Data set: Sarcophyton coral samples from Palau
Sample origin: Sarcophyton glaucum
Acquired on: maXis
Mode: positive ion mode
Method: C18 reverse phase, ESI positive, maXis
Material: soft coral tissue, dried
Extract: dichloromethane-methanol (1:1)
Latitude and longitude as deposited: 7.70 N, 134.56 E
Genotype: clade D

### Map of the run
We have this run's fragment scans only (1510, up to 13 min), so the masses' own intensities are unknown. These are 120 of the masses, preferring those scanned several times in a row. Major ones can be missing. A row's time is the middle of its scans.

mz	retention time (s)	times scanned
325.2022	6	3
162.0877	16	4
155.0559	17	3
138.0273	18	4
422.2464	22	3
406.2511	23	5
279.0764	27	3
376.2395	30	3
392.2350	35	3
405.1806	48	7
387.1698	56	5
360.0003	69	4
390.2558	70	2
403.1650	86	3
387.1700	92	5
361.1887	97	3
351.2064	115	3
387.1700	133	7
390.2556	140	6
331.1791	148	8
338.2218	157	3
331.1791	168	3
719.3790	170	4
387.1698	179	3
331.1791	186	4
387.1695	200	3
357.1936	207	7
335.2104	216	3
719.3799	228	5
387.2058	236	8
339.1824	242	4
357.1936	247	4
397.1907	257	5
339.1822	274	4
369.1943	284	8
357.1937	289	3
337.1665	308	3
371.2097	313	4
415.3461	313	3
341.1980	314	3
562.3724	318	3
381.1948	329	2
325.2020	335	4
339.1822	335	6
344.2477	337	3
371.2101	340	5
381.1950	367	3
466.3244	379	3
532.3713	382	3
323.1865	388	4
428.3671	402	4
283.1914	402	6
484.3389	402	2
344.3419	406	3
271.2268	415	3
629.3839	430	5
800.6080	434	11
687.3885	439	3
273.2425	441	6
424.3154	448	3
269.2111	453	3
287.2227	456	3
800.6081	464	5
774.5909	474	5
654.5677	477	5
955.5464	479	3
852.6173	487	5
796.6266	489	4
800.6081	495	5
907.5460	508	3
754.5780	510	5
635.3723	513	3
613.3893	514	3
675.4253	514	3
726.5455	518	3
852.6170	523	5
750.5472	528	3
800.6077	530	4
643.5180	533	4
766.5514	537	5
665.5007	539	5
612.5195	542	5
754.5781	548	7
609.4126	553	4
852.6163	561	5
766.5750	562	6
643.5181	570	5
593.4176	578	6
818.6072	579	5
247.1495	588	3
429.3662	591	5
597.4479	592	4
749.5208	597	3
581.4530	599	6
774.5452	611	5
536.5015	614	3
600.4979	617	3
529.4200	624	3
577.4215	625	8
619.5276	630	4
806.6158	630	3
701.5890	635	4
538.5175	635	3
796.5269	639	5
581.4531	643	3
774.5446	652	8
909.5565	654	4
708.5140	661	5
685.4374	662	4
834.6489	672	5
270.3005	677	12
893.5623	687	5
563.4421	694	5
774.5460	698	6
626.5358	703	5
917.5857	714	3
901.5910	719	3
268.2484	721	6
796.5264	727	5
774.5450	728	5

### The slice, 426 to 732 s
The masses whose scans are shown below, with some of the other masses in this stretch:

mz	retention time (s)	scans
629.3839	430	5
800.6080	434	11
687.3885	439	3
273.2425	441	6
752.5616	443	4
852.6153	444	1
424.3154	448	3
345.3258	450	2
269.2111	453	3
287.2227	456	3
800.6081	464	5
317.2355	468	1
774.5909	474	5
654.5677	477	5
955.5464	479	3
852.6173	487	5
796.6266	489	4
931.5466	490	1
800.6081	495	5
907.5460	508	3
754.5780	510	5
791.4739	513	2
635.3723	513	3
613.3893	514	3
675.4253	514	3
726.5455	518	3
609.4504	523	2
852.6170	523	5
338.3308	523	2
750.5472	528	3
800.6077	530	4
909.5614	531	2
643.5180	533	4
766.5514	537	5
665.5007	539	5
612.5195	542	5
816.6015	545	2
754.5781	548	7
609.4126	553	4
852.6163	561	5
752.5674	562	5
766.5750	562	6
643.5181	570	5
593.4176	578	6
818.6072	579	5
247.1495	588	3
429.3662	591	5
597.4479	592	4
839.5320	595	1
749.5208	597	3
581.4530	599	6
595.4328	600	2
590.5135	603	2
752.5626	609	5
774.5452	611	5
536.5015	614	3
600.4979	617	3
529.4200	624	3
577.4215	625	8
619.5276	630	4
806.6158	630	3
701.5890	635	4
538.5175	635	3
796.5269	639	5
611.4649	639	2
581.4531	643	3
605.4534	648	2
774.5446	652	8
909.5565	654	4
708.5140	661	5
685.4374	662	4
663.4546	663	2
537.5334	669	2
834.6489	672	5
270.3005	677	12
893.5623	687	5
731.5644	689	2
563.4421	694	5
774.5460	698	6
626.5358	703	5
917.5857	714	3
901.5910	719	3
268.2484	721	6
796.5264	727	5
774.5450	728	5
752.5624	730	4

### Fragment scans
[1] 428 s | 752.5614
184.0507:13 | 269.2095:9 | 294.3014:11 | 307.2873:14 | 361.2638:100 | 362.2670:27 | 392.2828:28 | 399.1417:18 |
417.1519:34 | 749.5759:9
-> Ion formula probably C43H79NO7P+.

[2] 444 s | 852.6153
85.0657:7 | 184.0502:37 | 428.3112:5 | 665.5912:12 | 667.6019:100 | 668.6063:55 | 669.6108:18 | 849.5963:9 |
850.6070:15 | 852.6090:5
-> Ion formula probably C48H87NO9P+.
Assigned peaks:
85.0657 C5H9O+
667.6019 C45H79O3+
852.6090 C48H87NO9P+ (precursor)

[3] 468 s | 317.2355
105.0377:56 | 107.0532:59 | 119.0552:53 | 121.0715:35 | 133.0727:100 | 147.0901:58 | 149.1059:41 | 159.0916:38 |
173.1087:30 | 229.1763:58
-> No confident match or formula.

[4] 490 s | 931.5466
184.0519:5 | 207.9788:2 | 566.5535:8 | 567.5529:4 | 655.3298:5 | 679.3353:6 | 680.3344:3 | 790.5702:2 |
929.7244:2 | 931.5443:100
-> Unknown.

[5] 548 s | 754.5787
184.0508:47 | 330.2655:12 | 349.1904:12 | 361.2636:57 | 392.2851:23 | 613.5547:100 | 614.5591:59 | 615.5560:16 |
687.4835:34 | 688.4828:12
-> Ion formula probably C43H81NO7P+.

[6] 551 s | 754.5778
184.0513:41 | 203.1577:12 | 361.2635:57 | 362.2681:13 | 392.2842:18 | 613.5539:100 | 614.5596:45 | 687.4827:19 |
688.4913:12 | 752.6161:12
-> Ion formula probably C43H81NO7P+.

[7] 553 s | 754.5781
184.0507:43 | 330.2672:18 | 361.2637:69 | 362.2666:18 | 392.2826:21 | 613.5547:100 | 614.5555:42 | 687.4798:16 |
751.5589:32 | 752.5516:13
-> Ion formula probably C43H81NO7P+.
Assigned peaks:
613.5547 C41H73O3+

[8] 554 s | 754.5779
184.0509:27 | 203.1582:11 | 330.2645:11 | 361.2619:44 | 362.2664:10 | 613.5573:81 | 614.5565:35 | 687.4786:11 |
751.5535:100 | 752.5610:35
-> Precursor loses C2H8NO4P to 613.5573.

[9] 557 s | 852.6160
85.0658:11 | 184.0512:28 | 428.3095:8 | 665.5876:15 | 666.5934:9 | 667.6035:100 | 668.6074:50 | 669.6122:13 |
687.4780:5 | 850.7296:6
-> Ion formula probably C48H87NO9P+.
Assigned peaks:
85.0658 C5H9O+
665.5876 C45H77O3+
666.5934 C41H81NO3P+
667.6035 C45H79O3+

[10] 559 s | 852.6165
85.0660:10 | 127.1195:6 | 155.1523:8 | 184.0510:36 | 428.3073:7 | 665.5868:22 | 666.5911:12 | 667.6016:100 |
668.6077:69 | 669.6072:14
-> Ion formula probably C48H87NO9P+.
Assigned peaks:
184.0510 C12H8O2+•
667.6016 C45H79O3+
668.6077 C45H80O3+•

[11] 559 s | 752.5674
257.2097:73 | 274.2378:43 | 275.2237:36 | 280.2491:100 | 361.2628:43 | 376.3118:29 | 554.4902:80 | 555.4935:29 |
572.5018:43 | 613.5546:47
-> Ion formula probably C43H78NO9+.

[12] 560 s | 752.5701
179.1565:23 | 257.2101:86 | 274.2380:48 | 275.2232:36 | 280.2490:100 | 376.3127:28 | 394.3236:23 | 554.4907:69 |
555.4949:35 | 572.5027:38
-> No confident match or formula.

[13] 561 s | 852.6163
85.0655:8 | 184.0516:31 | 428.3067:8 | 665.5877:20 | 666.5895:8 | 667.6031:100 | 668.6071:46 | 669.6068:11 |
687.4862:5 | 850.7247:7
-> Ion formula probably C48H87NO9P+.
Assigned peaks:
85.0655 C5H9O+
665.5877 C45H77O3+
667.6031 C45H79O3+

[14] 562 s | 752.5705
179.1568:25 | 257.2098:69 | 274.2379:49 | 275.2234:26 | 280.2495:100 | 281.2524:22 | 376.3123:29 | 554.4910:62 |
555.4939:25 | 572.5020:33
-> Unknown.

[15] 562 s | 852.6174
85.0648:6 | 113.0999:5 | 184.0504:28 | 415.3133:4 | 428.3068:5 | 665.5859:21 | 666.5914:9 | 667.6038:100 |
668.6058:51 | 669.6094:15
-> Ion formula probably C48H87NO9P+.
Assigned peaks:
85.0648 C5H9O+
667.6038 C45H79O3+

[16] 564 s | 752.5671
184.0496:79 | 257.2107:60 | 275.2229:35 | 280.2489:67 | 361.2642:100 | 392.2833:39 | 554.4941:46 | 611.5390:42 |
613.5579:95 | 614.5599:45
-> Ion formula probably C43H78NO9+.

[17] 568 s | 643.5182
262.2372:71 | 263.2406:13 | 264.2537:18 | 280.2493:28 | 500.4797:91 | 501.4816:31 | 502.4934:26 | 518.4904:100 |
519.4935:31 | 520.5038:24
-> Ion formula probably C36H72N2O5P+. Another ion of the same compound would help confirm this.

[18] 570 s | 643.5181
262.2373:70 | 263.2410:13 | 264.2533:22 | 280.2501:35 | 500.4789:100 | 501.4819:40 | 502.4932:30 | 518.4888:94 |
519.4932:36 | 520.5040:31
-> Ion formula probably C36H72N2O5P+. Another ion of the same compound would help confirm this.

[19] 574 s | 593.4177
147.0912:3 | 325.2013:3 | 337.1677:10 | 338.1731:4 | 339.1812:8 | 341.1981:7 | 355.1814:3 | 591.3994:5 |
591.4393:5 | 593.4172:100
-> No confident match or formula.

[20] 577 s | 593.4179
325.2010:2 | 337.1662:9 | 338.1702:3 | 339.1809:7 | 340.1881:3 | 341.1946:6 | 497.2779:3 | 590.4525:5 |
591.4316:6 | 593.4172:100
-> Unknown.

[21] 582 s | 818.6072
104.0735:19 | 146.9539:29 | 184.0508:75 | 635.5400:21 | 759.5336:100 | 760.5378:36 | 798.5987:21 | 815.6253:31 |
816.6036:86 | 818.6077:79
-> Precursor loses HF to 798.5987, C3H9N to 759.5336.

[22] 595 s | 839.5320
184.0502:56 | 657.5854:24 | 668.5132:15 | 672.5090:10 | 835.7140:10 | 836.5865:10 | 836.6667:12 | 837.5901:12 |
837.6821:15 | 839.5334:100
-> Unknown.

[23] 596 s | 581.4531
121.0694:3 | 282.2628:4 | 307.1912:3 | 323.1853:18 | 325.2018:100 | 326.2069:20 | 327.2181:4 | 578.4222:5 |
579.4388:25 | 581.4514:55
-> Tentative formulas, best first: C33H61N2O6+ 0.15.

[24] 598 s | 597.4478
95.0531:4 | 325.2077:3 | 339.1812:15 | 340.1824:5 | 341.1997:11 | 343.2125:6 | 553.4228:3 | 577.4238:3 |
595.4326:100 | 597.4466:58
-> Tentative formulas, best first: C33H61N2O7+ 0.86. The first would be C33H60N2O7 as [M+H]+. Assuming C33H61N2O7+: assigned product ions: 343.2125 C18H31O6+, 339.1812 C18H27O6+.

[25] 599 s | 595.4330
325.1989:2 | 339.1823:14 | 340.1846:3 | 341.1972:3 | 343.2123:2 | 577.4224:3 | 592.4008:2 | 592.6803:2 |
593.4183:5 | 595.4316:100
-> Precursor loses H2O to 577.4224.

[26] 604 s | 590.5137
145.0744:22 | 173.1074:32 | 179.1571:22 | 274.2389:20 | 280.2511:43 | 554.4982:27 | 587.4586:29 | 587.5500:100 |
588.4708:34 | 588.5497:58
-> Fragments with one fitting formula: 173.1074 C11H13N2+.

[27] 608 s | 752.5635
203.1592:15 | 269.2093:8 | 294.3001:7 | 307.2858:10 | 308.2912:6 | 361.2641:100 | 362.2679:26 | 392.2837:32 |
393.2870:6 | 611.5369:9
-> Tentatively the lipid PE O-38:5 (C43H78NO7P, [M+H]+). This scan alone may not settle the call.

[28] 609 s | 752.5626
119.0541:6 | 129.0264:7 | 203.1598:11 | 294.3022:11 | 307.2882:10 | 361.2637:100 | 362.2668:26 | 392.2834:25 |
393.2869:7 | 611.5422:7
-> Ion formula probably C43H79NO7P+. This scan alone may not settle the call.

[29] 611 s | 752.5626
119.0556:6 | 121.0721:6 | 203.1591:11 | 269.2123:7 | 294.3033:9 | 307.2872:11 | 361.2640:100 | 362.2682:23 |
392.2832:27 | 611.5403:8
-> Ion formula probably C43H79NO7P+. This scan alone may not settle the call.

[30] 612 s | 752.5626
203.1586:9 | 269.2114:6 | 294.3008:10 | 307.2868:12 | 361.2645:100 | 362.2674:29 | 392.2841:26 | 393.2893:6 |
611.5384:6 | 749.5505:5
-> Tentatively the lipid PE O-38:5 (C43H78NO7P, [M+H]+). This scan alone may not settle the call.
Assigned peaks:
269.2114 C16H29O3+
611.5384 C41H71O3+

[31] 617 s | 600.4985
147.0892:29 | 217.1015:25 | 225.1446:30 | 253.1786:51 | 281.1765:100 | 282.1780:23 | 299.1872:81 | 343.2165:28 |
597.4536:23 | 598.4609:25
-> Not annotated.

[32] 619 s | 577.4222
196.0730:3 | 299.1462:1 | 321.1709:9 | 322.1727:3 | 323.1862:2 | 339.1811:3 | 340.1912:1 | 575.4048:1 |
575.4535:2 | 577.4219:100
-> Tentative formulas, best first: C33H57N2O6+ 0.20.

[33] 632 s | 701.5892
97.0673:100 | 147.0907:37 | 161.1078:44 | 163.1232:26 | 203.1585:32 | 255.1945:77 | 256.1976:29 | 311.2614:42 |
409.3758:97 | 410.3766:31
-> Fragments with one fitting formula: 163.1232 C10H15N2+, 161.1078 C10H13N2+.

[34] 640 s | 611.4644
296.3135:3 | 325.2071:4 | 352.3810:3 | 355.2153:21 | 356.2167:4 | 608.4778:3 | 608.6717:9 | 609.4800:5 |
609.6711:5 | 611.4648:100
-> Unknown.

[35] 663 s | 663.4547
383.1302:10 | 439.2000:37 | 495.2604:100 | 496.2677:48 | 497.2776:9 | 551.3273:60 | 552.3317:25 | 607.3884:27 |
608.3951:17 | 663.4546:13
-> Composition C42H64O4P+; not identified further. This scan alone may not settle the call.

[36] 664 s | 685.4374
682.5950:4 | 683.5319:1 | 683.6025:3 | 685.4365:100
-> Composition C42H63NaO4P+; not identified further. Another ion of the same compound would help confirm this.

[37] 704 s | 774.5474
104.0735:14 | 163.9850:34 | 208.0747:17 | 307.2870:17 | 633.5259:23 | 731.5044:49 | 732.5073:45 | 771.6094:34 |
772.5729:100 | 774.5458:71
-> Precursor loses C2H8NO4P to 633.5259.

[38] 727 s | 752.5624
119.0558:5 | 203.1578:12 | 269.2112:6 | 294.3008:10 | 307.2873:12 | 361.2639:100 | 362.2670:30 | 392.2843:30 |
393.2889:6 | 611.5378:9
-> Ion formula probably C43H79NO7P+. This scan alone may not settle the call.

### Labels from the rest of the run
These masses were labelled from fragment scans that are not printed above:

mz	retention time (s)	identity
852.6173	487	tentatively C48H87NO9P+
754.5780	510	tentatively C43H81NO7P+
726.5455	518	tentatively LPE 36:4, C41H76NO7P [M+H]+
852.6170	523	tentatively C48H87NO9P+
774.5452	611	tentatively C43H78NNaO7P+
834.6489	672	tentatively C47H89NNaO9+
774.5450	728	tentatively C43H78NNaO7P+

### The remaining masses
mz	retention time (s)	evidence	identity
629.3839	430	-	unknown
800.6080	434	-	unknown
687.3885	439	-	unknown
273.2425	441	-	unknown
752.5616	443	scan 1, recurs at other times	tentatively C43H79NO7P+ (perhaps background, or a peak's tail)
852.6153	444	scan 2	tentatively C48H87NO9P+
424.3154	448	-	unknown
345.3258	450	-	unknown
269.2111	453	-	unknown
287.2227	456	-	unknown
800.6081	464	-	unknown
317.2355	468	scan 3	unknown
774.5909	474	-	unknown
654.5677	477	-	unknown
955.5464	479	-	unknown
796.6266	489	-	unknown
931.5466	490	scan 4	unknown
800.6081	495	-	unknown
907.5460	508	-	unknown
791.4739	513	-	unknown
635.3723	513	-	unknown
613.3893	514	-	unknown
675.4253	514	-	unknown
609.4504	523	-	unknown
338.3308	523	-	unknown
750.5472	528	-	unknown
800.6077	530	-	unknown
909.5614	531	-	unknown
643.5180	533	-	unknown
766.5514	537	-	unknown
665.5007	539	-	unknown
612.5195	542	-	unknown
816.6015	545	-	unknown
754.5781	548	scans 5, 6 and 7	tentatively C43H81NO7P+
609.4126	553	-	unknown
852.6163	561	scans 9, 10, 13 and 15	tentatively C48H87NO9P+
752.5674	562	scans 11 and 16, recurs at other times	tentatively C43H78NO9+ (perhaps background, or a peak's tail)
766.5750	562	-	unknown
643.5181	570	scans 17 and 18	tentatively C36H72N2O5P+
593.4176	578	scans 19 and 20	unknown
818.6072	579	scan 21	unknown
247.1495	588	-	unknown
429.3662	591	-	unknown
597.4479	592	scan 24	unknown
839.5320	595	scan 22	unknown
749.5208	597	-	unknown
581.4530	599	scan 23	unknown
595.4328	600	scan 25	unknown
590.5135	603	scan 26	unknown
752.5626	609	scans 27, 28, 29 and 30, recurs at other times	tentatively PE O-38:5, C43H78NO7P [M+H]+ (perhaps background, or a peak's tail)
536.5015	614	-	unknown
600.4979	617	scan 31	unknown
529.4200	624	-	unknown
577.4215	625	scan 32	unknown
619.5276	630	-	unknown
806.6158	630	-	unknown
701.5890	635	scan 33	unknown
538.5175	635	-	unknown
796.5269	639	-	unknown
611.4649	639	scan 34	unknown
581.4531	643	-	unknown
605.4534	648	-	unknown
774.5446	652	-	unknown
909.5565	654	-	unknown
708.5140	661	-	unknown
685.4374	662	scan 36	probably C42H63NaO4P+
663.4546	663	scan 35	probably C42H64O4P+
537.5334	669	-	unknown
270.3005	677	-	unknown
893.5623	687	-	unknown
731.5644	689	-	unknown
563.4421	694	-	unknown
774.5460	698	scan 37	unknown
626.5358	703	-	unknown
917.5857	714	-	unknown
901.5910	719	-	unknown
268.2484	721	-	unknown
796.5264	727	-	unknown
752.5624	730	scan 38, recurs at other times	tentatively C43H79NO7P+ (perhaps background, or a peak's tail)